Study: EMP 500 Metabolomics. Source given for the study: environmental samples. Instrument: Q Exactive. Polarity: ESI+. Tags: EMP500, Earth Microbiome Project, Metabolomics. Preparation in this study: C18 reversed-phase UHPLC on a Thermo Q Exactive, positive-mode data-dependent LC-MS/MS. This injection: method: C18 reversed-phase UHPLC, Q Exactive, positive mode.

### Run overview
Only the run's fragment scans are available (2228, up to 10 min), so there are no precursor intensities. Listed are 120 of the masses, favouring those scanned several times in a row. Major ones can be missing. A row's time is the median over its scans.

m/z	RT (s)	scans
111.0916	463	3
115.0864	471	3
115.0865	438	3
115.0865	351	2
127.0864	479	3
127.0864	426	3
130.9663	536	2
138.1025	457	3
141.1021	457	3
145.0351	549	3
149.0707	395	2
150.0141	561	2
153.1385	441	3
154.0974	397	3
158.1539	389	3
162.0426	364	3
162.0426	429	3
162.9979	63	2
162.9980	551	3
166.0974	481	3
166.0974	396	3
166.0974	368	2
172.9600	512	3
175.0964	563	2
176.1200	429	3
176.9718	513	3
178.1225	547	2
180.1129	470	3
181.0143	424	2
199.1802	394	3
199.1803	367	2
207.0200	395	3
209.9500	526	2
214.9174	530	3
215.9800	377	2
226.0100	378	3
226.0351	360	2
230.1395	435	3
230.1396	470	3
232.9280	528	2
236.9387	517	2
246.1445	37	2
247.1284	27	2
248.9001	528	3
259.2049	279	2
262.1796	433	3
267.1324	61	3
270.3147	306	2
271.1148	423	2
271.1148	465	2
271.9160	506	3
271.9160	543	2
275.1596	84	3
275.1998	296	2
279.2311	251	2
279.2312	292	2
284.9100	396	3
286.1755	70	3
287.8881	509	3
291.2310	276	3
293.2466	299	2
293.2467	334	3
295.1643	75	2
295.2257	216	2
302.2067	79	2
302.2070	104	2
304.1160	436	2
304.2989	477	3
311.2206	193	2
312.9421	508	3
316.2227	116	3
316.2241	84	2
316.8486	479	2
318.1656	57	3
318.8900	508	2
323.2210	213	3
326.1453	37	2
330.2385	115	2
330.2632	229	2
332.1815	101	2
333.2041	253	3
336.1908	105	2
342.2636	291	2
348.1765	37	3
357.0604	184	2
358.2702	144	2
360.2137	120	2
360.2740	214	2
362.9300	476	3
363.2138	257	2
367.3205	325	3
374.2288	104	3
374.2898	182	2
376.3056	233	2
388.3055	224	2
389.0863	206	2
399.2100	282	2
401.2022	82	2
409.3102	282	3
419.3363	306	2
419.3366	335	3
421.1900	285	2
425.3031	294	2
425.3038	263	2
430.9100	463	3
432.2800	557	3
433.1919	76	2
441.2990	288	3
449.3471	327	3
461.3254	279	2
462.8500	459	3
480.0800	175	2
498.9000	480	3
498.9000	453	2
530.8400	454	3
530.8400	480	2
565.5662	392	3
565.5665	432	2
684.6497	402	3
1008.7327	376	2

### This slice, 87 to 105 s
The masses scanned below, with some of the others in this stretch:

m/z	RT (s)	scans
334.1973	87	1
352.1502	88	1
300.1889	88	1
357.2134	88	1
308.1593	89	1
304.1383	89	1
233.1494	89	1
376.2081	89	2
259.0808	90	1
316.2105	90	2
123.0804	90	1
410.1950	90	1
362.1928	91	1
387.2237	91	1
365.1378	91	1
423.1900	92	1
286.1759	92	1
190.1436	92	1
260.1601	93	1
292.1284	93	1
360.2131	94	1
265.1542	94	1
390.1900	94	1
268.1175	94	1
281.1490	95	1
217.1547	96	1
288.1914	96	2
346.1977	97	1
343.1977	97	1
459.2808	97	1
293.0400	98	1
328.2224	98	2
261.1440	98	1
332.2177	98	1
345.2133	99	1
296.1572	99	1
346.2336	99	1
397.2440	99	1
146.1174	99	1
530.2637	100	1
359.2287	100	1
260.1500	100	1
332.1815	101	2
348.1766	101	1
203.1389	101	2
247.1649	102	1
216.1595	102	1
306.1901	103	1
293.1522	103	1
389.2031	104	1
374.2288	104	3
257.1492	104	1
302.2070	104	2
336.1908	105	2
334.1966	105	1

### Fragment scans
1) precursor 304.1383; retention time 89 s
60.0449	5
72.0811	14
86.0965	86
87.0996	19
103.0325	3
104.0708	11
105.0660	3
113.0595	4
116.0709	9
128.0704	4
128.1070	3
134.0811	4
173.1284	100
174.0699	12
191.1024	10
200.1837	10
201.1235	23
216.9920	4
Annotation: By mass alone: 116.0709 C5H10NO2+, 104.0708 C4H10NO2+, 86.0965 C5H12N+, 72.0811 C4H10N+, 60.0449 C2H6NO+. Commonly read as 86.0965 (leucine or isoleucine immonium), though other structures fit.

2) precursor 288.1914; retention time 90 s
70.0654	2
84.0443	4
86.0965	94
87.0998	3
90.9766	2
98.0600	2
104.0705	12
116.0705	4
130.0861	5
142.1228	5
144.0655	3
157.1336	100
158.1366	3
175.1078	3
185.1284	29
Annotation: Ion C13H26N3O4+, likely [M+H]+ of C13H25N3O4; structure open. Confidence 0.97.
Annotated peaks: 185.1284: C9H17N2O2+; 157.1336: C8H17N2O+; 142.1228: C8H16NO+; 130.0861: C6H12NO2+; 104.0705: C4H10NO2+; 86.0965: C5H12N+

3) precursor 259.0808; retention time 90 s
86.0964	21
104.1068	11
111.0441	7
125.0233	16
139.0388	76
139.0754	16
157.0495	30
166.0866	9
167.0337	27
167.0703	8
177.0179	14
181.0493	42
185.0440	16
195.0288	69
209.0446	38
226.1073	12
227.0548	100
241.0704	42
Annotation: Ion C11H15O7+; neutral C11H14O7, RDBE 5; structure open.
Annotated peaks: 241.0704: C11H13O6+; 227.0548: C10H11O6+; 209.0446: C10H9O5+; 195.0288: C9H7O5+; 185.0440: C8H9O5+; 181.0493: C9H9O4+; 177.0179: C9H5O4+; 167.0703: C9H11O3+; 167.0337: C8H7O4+; 157.0495: C7H9O4+; 139.0754: C8H11O2+; 139.0388: C7H7O3+; 125.0233: C6H5O3+; 111.0441: C6H7O2+

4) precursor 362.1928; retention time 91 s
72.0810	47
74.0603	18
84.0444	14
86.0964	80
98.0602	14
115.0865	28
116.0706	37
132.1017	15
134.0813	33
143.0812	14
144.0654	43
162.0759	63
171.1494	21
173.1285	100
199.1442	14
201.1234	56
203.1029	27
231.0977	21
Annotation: Ion C15H28N3O7+, likely [M+H]+ of C15H27N3O7; structure open. Confidence 0.94.
Annotated peaks: 231.0977: C9H15N2O5+; 203.1029: C8H15N2O4+; 201.1234: C9H17N2O3+; 199.1442: C10H19N2O2+; 173.1285: C8H17N2O2+; 171.1494: C9H19N2O+; 162.0759: C6H12NO4+; 144.0654: C6H10NO3+; 143.0812: C6H11N2O2+; 134.0813: C5H12NO3+; 132.1017: C6H14NO2+; 116.0706: C5H10NO2+; 115.0865: C5H11N2O+; 98.0602: C5H8NO+; 86.0964: C5H12N+; 84.0444: C4H6NO+; 74.0603: C3H8NO+; 72.0810: C4H10N+

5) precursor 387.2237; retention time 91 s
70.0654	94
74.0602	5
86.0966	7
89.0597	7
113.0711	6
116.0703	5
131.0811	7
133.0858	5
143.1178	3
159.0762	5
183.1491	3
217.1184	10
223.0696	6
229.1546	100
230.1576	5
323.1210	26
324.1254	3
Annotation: Ion C17H31N4O6+, likely [M+H]+ of C17H30N4O6; structure open. Confidence 0.95.
Annotated peaks: 229.1546: C11H21N2O3+; 217.1184: C9H17N2O4+; 159.0762: C6H11N2O3+; 133.0858: C6H13O3+; 131.0811: C5H11N2O2+; 116.0703: C5H10NO2+; 113.0711: C5H9N2O+; 89.0597: C4H9O2+; 86.0966: C5H12N+; 74.0602: C3H8NO+; 70.0654: C4H8N+
Structure candidates for C17H30N4O6 [M+H]+, most likely first: CCC(C)C(NC(=O)C1CCCN1C(=O)CNC(=O)C(N)C(C)O)C(=O)O (in silico), p=0.08; CC(C)CC(NC(=O)C1CCCN1C(=O)CNC(=O)C(N)C(C)O)C(=O)O (in silico), p=0.05; none of these, p=0.87

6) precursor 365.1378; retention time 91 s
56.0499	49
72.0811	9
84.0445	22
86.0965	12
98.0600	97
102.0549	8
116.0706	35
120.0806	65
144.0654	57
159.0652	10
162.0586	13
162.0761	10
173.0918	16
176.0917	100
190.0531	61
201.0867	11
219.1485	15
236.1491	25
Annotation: Losses from the precursor: C8H13NO5 to 162.0586. By mass alone: 173.0918 C7H13N2O3+, 144.0654 C6H10NO3+, 120.0806 C8H10N+, 116.0706 C5H10NO2+, 102.0549 C4H8NO2+, 98.0600 C5H8NO+, 86.0965 C5H12N+, 84.0445 C4H6NO+, 72.0811 C4H10N+, 56.0499 C3H6N+. Commonly read as 120.0806 (phenylalanine immonium), 84.0445 (glutamate or glutamine fragment), though other structures fit. Formula candidates: C14H25N2O7S+, score 0.16.

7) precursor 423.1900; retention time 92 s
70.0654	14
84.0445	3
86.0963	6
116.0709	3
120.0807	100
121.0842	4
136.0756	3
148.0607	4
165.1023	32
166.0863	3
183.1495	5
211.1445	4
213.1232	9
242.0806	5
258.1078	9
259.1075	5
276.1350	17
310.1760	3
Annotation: By mass alone: 165.1023 C9H13N2O+, 120.0807 C8H10N+, 86.0963 C5H12N+, 70.0654 C4H8N+. Commonly read as 120.0807 (phenylalanine immonium), though other structures fit.

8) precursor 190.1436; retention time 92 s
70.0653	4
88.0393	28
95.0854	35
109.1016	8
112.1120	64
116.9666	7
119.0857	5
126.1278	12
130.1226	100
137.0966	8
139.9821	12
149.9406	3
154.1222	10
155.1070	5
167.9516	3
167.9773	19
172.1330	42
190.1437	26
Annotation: Ion C9H20NO3+, likely [M+H]+ of C9H19NO3; structure open. Confidence 0.98.
Annotated peaks: 190.1437: precursor; 172.1330: C9H18NO2+; 155.1070: C9H15O2+; 154.1222: C9H16NO+; 137.0966: C9H13O+; 130.1226: C7H16NO+; 126.1278: C8H16N+; 119.0857: C9H11+; 112.1120: C7H14N+; 109.1016: C8H13+; 95.0854: C7H11+; 88.0393: C3H6NO2+
Structure candidates for C9H19NO3 [M+H]+, most likely first: CCCCCC(O)C(N)CC(=O)O (in silico), p=0.13; none of these, p=0.87

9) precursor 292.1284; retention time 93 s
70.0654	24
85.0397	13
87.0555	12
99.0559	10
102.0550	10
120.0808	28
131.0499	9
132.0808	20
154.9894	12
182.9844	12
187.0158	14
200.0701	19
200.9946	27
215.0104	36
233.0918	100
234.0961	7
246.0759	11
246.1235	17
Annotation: The ion is C14H18N3O4+. Confidence 0.98.
Annotated peaks: 246.1235: C13H16N3O2+; 246.0759: C13H12NO4+; 233.0918: C12H13N2O3+; 200.0701: C12H10NO2+; 132.0808: C9H10N+; 131.0499: C9H7O+; 120.0808: C8H10N+; 102.0550: C4H8NO2+; 99.0559: C4H7N2O+; 87.0555: C3H7N2O+; 85.0397: C3H5N2O+; 70.0654: C4H8N+
Structure candidates for C14H17N3O4 [M+H]+, most likely first: O=C1CC(C(=O)NC(Cc2ccccc2)C(=O)O)NCN1 (in silico), p=0.11; none of these, p=0.89

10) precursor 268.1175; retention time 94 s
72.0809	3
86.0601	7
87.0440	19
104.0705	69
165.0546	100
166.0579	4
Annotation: The ion is C13H18NO5+. Confidence 1.00.
Annotated peaks: 165.0546: C9H9O3+; 104.0705: C4H10NO2+; 87.0440: C4H7O2+; 86.0601: C4H8NO+

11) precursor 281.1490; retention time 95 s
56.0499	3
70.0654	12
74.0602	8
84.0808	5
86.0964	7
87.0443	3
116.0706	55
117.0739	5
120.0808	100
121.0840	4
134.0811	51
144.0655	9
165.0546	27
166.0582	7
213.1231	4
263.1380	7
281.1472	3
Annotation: Ion C14H21N2O4+, likely [M+H]+ of C14H20N2O4; structure open. Confidence 0.98.
Annotated peaks: 281.1472: precursor; 263.1380: C14H19N2O3+; 165.0546: C9H9O3+; 144.0655: C6H10NO3+; 134.0811: C5H12NO3+; 120.0808: C8H10N+; 116.0706: C5H10NO2+; 86.0964: C5H12N+; 84.0808: C5H10N+; 74.0602: C3H8NO+; 70.0654: C4H8N+
Structure candidates for C14H20N2O4 [M+H]+, most likely first: COC(=O)C(NC(=O)C(N)Cc1ccccc1)C(C)O (in silico), p=0.21; none of these, p=0.79

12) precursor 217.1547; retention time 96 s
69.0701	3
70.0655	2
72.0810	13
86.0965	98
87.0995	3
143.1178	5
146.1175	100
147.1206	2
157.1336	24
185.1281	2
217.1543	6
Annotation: Ion C10H21N2O3+, likely [M+H]+ of C10H20N2O3; structure open. Confidence 0.99.
Annotated peaks: 217.1543: precursor; 157.1336: C8H17N2O+; 146.1175: C7H16NO2+; 143.1178: C7H15N2O+; 86.0965: C5H12N+; 72.0810: C4H10N+

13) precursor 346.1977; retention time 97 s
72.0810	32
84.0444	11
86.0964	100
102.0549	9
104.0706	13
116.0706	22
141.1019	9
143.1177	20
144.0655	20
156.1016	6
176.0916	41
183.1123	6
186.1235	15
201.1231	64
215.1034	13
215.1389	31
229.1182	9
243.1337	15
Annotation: Ion C15H28N3O6+, likely [M+H]+ of C15H27N3O6; structure open. A better scan would help confirm this. Confidence 0.79.
Annotated peaks: 243.1337: C11H19N2O4+; 229.1182: C10H17N2O4+; 215.1389: C10H19N2O3+; 215.1034: C9H15N2O4+; 201.1231: C9H17N2O3+; 186.1235: C8H16N3O2+; 183.1123: C9H15N2O2+; 176.0916: C7H14NO4+; 156.1016: C8H14NO2+; 144.0655: C6H10NO3+; 143.1177: C7H15N2O+; 141.1019: C7H13N2O+; 116.0706: C5H10NO2+; 104.0706: C4H10NO2+; 102.0549: C4H8NO2+; 86.0964: C5H12N+; 84.0444: C4H6NO+; 72.0810: C4H10N+

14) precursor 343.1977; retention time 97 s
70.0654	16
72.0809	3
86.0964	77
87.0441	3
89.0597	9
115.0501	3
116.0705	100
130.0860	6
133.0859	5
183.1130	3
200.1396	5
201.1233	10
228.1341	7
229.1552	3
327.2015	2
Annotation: By mass alone: 116.0705 C5H10NO2+, 89.0597 C4H9O2+, 86.0964 C5H12N+, 70.0654 C4H8N+. Commonly read as 86.0964 (leucine or isoleucine immonium), 70.0654 (proline immonium), though other structures fit. Formula candidates: C15H27N4O5+, score 0.29.

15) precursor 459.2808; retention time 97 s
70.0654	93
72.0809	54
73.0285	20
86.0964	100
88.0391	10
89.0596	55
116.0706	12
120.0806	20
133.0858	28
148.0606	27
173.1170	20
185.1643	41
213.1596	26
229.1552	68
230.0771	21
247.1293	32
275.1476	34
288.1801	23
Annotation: Best ion formula, uncertain: C21H39N4O7+. Confidence 0.59.
Annotated peaks: 288.1801: C14H26NO5+; 247.1293: C10H19N2O5+; 230.0771: C8H12N3O5+; 229.1552: C11H21N2O3+; 213.1596: C11H21N2O2+; 185.1643: C10H21N2O+; 173.1170: C9H17O3+; 148.0606: C5H10NO4+; 133.0858: C6H13O3+; 120.0806: C8H10N+; 116.0706: C5H10NO2+; 89.0596: C4H9O2+; 88.0391: C3H6NO2+; 86.0964: C5H12N+; 73.0285: C3H5O2+; 72.0809: C4H10N+; 70.0654: C4H8N+

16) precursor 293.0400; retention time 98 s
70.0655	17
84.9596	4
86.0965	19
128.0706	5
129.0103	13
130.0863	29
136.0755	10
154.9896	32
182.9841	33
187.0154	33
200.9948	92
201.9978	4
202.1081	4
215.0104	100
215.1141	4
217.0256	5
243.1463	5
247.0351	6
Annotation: By mass alone: 86.0965 C5H12N+, 70.0655 C4H8N+. Commonly read as 86.0965 (leucine or isoleucine immonium), 70.0655 (proline immonium), though other structures fit.

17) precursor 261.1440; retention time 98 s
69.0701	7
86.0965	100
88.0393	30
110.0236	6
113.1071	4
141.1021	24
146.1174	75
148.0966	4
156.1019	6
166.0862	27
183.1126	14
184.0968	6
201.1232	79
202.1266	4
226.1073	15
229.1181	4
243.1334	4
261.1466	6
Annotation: Level 3: related to the [M+H]+ ion of aspartylleucine, CC(C)CC(NC(=O)C(N)CC(=O)O)C(=O)O, with +CH2 (+14.0157 Da). 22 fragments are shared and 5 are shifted. So [M+H]+ of C11H20N2O5. Reads as one more CH2 (methylated form or homolog). Treat the relationship as a lead only.
Annotated peaks: 261.1466: precursor; 243.1334: C11H19N2O4+; 229.1181: C10H17N2O4+; 226.1073: C11H16NO4+; 201.1232: C9H17N2O3+; 184.0968: C9H14NO3+; 183.1126: C9H15N2O2+; 166.0862: C9H12NO2+; 156.1019: C8H14NO2+; 146.1174: C7H16NO2+; 141.1021: C7H13N2O+; 113.1071: C6H13N2+; 110.0236: C5H4NO2+; 88.0393: C3H6NO2+; 86.0965: C5H12N+; 69.0701: C5H9+

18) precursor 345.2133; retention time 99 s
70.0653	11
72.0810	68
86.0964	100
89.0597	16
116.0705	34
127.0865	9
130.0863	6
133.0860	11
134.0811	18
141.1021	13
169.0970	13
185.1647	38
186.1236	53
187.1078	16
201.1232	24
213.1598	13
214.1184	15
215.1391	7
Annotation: Ion C15H29N4O5+, likely [M+H]+ of C15H28N4O5; structure open. Confidence 0.93.
Annotated peaks: 215.1391: C10H19N2O3+; 214.1184: C9H16N3O3+; 213.1598: C11H21N2O2+; 201.1232: C9H17N2O3+; 187.1078: C8H15N2O3+; 186.1236: C8H16N3O2+; 185.1647: C10H21N2O+; 169.0970: C8H13N2O2+; 141.1021: C7H13N2O+; 134.0811: C5H12NO3+; 133.0860: C6H13O3+; 130.0863: C6H12NO2+; 127.0865: C6H11N2O+; 116.0705: C5H10NO2+; 89.0597: C4H9O2+; 86.0964: C5H12N+; 72.0810: C4H10N+; 70.0653: C4H8N+

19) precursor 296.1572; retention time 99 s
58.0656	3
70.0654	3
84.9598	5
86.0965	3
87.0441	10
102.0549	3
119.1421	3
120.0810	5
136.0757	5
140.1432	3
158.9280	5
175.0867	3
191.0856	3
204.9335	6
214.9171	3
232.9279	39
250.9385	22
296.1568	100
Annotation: Best ion formula, uncertain: C12H23N3NaO4+. Another ion of the same compound would help confirm this.

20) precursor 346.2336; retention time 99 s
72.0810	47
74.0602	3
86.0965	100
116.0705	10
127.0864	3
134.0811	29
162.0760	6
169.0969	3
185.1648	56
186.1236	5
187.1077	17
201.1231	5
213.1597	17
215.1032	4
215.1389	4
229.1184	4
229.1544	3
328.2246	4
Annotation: Ion C16H32N3O5+, likely [M+H]+ of C16H31N3O5; structure open. Confidence 0.97.
Annotated peaks: 215.1389: C10H19N2O3+; 215.1032: C9H15N2O4+; 213.1597: C11H21N2O2+; 201.1231: C9H17N2O3+; 187.1077: C8H15N2O3+; 186.1236: C8H16N3O2+; 185.1648: C10H21N2O+; 162.0760: C6H12NO4+; 134.0811: C5H12NO3+; 116.0705: C5H10NO2+; 86.0965: C5H12N+; 72.0810: C4H10N+

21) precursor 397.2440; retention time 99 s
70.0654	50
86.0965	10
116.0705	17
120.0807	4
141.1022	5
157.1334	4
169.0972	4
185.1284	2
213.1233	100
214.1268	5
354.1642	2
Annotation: Ion C19H33N4O5+, likely [M+H]+ of C19H32N4O5; structure open. Confidence 0.98.
Annotated peaks: 213.1233: C10H17N2O3+; 169.0972: C8H13N2O2+; 141.1022: C7H13N2O+; 116.0705: C5H10NO2+; 86.0965: C5H12N+; 70.0654: C4H8N+
Structure candidates for C19H32N4O5 [M+H]+, most likely first: CC(C)CC(NC(=O)C(C)N)C(=O)N1CCCC1C(=O)N1CCCC1C(=O)O (in silico), p=0.09; CCC(C)C(NC(=O)C(C)N)C(=O)N1CCCC1C(=O)N1CCCC1C(=O)O (in silico), p=0.07; CC(C)CC(N)C(=O)NC(C)C(=O)N1CCCC1C(=O)N1CCCC1C(=O)O (in silico), p=0.03; none of these, p=0.81

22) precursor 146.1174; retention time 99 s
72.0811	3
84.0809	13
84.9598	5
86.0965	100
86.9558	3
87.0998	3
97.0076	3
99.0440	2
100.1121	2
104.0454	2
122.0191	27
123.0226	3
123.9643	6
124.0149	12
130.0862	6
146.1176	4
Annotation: The ion is C7H16NO2+. Confidence 1.00. Class: Carboxylic acids and derivatives.
Annotated peaks: 146.1176: precursor; 130.0862: C6H12NO2+; 86.0965: C5H12N+; 84.0809: C5H10N+

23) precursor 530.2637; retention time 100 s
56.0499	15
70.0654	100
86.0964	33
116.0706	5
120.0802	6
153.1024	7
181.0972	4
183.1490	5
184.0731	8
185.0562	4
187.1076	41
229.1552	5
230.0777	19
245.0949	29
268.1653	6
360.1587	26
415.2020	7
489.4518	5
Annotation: By mass alone: 153.1024 C8H13N2O+, 120.0802 C8H10N+, 116.0706 C5H10NO2+, 86.0964 C5H12N+, 70.0654 C4H8N+, 56.0499 C3H6N+. Commonly read as 70.0654 (proline immonium), though other structures fit.

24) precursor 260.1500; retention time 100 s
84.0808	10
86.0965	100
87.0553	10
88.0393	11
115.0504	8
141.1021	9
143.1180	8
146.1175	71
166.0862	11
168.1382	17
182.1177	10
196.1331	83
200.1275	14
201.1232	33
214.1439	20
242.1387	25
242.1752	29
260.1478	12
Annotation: Ion C12H22NO5+, likely [M+H]+ of C12H21NO5; structure open. Confidence 0.99.
Annotated peaks: 260.1478: precursor; 242.1387: C12H20NO4+; 214.1439: C11H20NO3+; 200.1275: C10H18NO3+; 196.1331: C11H18NO2+; 182.1177: C10H16NO2+; 168.1382: C10H18NO+; 166.0862: C9H12NO2+; 146.1175: C7H16NO2+; 88.0393: C3H6NO2+; 86.0965: C5H12N+; 84.0808: C5H10N+

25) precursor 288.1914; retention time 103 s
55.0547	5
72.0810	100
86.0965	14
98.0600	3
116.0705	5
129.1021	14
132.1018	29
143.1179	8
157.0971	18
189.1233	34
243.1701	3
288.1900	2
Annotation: Ion C13H26N3O4+, likely [M+H]+ of C13H25N3O4; structure open. Confidence 1.00. Class: Polypeptides.
Annotated peaks: 288.1900: precursor; 189.1233: C8H17N2O3+; 157.0971: C7H13N2O2+; 143.1179: C7H15N2O+; 132.1018: C6H14NO2+; 129.1021: C6H13N2O+; 116.0705: C5H10NO2+; 86.0965: C5H12N+; 72.0810: C4H10N+; 55.0547: C4H7+
Structure candidates for C13H25N3O4 [M+H]+, most likely first: Val-Gly-Ile, CCC(C)C(NC(=O)CNC(=O)C(N)C(C)C)C(=O)O, p=0.36; Val-Gly-Leu, CC(C)CC(NC(=O)CNC(=O)C(N)C(C)C)C(=O)O, p=0.09; none of these, p=0.55

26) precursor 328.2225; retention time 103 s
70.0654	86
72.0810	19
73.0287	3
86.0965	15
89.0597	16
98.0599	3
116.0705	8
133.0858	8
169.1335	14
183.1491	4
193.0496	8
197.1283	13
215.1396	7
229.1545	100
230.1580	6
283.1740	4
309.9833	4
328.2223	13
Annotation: Elutes with scan 20, and the two masses fit one molecule, C16H31N3O5, as [M+H]+ there and [M+H-H2O]+ here. Without that clue: Tentatively Diprotin B, CC(C)CC(NC(=O)C1CCCN1C(=O)C(N)C(C)C)C(=O)O or a related isomer (C16H29N3O4, [M+H]+). Confidence 0.52.
Annotated peaks: 328.2223: precursor; 229.1545: C11H21N2O3+; 215.1396: C10H19N2O3+; 197.1283: C10H17N2O2+; 169.1335: C9H17N2O+; 116.0705: C5H10NO2+; 86.0965: C5H12N+; 72.0810: C4H10N+; 70.0654: C4H8N+
Structure candidates for C16H29N3O4 [M+H]+, most likely first: Diprotin B, CC(C)CC(NC(=O)C1CCCN1C(=O)C(N)C(C)C)C(=O)O, p=0.30; CCC(C)C(NC(=O)C1CCCN1C(=O)C(N)C(C)C)C(=O)O, p=0.11; none of these, p=0.59

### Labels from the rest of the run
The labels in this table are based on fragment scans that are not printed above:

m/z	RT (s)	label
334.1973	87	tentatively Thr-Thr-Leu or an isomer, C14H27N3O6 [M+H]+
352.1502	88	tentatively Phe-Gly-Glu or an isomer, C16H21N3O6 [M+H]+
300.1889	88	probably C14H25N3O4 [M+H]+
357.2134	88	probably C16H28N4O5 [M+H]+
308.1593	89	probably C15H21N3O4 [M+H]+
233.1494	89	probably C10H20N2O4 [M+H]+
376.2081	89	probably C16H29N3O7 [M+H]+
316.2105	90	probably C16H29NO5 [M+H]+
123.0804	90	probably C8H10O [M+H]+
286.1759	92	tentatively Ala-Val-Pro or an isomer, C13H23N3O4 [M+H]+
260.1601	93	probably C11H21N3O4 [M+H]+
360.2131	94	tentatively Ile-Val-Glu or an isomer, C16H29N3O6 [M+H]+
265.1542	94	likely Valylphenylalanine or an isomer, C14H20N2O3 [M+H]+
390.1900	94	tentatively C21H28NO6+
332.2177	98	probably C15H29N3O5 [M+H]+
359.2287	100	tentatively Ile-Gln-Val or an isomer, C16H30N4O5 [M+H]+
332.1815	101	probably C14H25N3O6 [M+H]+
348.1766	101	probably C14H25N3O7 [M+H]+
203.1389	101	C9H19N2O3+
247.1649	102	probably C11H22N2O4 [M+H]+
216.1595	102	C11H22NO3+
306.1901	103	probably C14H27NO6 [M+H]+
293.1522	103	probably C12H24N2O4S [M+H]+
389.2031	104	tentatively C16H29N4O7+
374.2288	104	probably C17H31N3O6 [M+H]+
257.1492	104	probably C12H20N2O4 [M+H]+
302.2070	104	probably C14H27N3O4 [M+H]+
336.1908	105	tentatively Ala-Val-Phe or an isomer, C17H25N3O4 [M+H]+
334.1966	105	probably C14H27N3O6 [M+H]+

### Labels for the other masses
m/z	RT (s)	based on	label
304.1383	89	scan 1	no label
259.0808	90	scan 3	C11H15O7+
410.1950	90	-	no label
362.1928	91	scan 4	probably C15H27N3O7 [M+H]+
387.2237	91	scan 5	probably C17H30N4O6 [M+H]+
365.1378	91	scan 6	no label
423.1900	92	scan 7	no label
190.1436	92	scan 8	probably C9H19NO3 [M+H]+
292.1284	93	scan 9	C14H18N3O4+
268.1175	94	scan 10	C13H18NO5+
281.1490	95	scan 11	probably C14H20N2O4 [M+H]+
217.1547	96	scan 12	probably C10H20N2O3 [M+H]+
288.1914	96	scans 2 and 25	probably C13H25N3O4 [M+H]+
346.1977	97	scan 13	probably C15H27N3O6 [M+H]+
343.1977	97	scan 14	no label
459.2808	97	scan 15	tentatively C21H39N4O7+
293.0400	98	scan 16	no label
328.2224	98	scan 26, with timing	tentatively Diprotin B or an isomer, C16H29N3O4 [M+H]+, though it may just be [M+H-H2O]+ of the molecule that gives 346.2336 (C16H31N3O5)
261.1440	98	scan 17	probably C11H20N2O5 [M+H]+
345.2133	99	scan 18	probably C15H28N4O5 [M+H]+
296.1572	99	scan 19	tentatively C12H23N3NaO4+
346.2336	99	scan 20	probably C16H31N3O5 [M+H]+
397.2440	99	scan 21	probably C19H32N4O5 [M+H]+
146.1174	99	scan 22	C7H16NO2+
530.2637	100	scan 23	no label
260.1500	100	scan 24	probably C12H21NO5 [M+H]+